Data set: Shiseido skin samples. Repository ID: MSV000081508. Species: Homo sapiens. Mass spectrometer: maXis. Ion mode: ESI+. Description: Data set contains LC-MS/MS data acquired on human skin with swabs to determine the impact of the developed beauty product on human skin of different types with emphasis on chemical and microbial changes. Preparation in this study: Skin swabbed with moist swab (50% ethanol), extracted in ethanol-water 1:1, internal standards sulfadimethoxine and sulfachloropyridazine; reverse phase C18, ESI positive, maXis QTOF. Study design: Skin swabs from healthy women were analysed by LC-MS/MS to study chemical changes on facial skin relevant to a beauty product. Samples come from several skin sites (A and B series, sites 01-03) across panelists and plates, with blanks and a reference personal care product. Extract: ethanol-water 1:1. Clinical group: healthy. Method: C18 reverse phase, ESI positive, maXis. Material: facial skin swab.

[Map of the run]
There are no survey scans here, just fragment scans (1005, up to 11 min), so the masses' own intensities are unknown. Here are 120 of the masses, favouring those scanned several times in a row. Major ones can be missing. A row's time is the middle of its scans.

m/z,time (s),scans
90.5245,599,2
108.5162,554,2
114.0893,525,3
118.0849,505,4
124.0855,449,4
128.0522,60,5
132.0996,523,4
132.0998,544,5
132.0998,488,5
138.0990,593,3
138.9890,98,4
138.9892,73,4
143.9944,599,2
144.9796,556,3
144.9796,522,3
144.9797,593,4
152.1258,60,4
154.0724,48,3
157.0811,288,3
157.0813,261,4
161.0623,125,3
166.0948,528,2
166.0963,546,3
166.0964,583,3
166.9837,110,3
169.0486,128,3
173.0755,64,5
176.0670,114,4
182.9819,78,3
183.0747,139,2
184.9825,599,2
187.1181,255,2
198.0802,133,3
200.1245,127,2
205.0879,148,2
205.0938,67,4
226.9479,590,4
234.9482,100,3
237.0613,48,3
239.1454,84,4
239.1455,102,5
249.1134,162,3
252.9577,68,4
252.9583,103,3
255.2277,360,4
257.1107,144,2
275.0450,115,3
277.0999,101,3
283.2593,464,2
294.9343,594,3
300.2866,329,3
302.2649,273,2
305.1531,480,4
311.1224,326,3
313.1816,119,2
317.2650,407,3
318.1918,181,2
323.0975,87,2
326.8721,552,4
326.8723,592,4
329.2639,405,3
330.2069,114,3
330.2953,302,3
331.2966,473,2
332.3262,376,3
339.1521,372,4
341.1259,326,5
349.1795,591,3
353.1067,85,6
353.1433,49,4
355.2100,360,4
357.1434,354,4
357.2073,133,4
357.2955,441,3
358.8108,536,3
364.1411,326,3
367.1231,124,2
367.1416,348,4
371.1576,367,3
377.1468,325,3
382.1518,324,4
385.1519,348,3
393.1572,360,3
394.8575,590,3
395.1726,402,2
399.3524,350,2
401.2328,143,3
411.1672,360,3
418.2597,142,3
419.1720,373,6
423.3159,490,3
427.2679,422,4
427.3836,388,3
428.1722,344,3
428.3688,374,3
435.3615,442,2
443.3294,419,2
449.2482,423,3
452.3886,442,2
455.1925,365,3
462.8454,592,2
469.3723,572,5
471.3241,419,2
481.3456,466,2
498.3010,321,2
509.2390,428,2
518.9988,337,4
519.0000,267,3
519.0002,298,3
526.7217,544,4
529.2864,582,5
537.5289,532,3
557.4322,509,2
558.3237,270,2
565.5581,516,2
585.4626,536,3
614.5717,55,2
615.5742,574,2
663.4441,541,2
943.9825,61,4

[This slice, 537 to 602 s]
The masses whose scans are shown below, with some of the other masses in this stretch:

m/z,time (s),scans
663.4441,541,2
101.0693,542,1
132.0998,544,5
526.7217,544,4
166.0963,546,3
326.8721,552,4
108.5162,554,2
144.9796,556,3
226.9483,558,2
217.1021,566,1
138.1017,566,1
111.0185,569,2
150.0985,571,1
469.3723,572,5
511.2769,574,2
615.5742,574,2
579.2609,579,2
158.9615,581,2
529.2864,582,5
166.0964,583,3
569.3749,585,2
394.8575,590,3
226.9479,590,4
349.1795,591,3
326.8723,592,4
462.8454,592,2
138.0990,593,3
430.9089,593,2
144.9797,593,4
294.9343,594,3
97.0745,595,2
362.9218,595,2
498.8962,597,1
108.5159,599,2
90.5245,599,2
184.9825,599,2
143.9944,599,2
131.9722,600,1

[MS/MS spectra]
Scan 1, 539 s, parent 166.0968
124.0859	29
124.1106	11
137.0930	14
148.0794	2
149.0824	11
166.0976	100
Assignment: C8H12N3O+; most likely C8H11N3O as [M+H]+. No structure assigned. A better scan would help confirm this. (p = 0.77).
Structure candidates for C8H11N3O [M+H]+, most likely first:
  N-(2,4-diaminophenyl)acetamide, CC(=O)Nc1ccc(N)cc1N, p=6%
  CC(=O)Nc1nc(N)ccc1C (in silico), p=3%
  CC(=O)Nc1ccc(C)c(N)n1 (in silico), p=3%
  CC(=O)Nc1cc(C)cc(N)n1 (in silico), p=3%
  something else, p=85%
Peak formulas, by exact mass:
  166.0976: C8H12N3O+ precursor
  124.0859: C6H10N3+ loss of C2H2O

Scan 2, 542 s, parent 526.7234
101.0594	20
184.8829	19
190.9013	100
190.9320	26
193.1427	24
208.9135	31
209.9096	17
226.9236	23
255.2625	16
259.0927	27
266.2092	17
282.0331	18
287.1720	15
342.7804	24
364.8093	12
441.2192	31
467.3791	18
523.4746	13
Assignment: Likely inorganic or metal-containing ion. A better scan would help confirm this. (p = 0.67)

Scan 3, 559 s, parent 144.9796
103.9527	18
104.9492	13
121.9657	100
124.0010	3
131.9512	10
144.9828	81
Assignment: Likely inorganic or metal-containing ion. A better scan would help confirm this. (p = 0.76)

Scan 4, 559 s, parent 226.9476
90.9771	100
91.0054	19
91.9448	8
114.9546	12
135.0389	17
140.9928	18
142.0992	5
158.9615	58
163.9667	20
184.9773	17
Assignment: Likely inorganic or metal-containing ion. A better scan would help confirm this. (p = 0.64)

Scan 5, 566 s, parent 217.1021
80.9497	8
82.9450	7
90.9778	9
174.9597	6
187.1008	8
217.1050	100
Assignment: Likely inorganic or metal-containing ion. A better scan would help confirm this. (p = 0.61)

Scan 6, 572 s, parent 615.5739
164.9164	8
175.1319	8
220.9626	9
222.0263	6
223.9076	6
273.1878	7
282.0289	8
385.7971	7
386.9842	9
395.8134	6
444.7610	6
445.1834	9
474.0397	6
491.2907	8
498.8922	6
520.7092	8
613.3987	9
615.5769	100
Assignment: Best ion formula, uncertain: C38H76N2NaO2+. Another ion of the same compound would help confirm this.

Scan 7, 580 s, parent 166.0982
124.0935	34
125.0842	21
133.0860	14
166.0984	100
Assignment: Best ion formula, uncertain: C8H12N3O+. A better scan would help confirm this.

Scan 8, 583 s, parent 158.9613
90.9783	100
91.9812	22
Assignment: Likely salt cluster ion. A better scan would help confirm this. (p = 0.75)

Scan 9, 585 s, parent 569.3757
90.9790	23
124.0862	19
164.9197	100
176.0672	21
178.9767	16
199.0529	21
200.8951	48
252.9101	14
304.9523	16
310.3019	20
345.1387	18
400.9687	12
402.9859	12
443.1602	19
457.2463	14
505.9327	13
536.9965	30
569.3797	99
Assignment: Best ion formula, uncertain: C33H54NaO6+. Another ion of the same compound would help confirm this. Some main peaks are unassigned, so the spectrum may be mixed.

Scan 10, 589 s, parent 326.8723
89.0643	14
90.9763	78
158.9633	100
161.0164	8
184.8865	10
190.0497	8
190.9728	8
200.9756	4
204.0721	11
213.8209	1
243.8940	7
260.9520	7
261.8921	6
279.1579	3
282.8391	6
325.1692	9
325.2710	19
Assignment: Likely inorganic or metal-containing ion. (p = 0.80)

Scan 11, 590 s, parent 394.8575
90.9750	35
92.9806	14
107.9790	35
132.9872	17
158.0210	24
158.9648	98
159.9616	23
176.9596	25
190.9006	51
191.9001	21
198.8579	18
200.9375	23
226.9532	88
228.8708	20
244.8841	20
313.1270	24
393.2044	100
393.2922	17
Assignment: Likely inorganic or metal-containing ion. A better scan would help confirm this. (p = 0.77)

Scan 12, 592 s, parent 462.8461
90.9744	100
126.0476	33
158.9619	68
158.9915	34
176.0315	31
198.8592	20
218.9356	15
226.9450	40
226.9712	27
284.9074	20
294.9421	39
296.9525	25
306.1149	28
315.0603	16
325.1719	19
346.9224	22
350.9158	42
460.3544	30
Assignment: Likely inorganic or metal-containing ion. A better scan would help confirm this. (p = 0.75)

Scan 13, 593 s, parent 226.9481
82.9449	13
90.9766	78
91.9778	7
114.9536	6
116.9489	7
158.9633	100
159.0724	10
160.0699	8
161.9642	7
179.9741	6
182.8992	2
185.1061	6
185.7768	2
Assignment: Likely inorganic or metal-containing ion. A better scan would help confirm this. (p = 0.75)

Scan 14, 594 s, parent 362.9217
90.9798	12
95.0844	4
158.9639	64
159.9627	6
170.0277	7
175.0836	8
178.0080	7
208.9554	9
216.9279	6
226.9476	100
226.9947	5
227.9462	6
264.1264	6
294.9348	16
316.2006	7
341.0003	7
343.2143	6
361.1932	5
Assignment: Likely inorganic or metal-containing ion. (p = 0.80)

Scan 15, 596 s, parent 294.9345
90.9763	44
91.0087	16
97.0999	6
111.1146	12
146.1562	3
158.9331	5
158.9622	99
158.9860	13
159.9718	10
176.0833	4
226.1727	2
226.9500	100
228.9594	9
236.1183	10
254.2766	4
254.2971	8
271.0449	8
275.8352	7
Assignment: Likely inorganic or metal-containing ion. (p = 0.80)

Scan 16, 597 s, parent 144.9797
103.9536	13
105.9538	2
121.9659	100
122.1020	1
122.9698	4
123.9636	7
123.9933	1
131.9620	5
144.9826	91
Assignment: Likely inorganic or metal-containing ion. (p = 0.80)

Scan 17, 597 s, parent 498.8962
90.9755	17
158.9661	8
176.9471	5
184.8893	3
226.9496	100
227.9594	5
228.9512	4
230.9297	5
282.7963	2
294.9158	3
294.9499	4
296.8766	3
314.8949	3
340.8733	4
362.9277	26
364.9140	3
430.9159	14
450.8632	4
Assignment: Likely inorganic or metal-containing ion. (p = 0.80)

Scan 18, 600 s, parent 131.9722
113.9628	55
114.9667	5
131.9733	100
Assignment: Best ion formula, uncertain: CH3NNaO3S+. (p = 0.52).
Structure candidates for CH3NO3S [M+Na]+, most likely first:
  amino(sulfonyl)methanol, NC(O)=S(=O)=O, p=14%
  iminomethanesulfonic acid, N=CS(=O)(=O)O, p=4%
  something else, p=82%
Peak formulas, by exact mass:
  131.9733: CH3NNaO3S+ precursor
  113.9628: CHNNaO2S+ loss of H2O

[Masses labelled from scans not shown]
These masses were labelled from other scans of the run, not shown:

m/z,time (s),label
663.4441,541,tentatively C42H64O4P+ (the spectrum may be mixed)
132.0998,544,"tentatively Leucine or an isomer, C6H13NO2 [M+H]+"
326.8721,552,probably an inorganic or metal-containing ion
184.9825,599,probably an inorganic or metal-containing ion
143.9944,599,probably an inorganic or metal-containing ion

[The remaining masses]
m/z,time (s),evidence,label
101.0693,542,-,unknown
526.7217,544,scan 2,probably an inorganic or metal-containing ion
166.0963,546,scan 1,probably C8H11N3O [M+H]+
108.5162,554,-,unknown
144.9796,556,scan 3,probably an inorganic or metal-containing ion
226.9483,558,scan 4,probably an inorganic or metal-containing ion
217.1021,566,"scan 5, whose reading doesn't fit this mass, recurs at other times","unknown (perhaps background, or a peak's tail)"
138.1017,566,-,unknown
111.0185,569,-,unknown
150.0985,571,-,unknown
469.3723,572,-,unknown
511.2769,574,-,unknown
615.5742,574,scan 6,tentatively C38H76N2NaO2+
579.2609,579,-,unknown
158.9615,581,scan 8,probably a salt cluster ion
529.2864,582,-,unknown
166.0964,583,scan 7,tentatively C8H12N3O+
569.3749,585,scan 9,tentatively C33H54NaO6+ (the spectrum may be mixed)
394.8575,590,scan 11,probably an inorganic or metal-containing ion
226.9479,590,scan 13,probably an inorganic or metal-containing ion
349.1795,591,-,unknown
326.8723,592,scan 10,probably an inorganic or metal-containing ion
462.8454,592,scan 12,probably an inorganic or metal-containing ion
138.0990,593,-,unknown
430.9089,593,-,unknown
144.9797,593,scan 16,probably an inorganic or metal-containing ion
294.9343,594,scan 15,probably an inorganic or metal-containing ion
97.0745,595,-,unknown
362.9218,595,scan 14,probably an inorganic or metal-containing ion
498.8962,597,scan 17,probably an inorganic or metal-containing ion
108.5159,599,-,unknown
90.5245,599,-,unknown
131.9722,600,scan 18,tentatively CH3NNaO3S+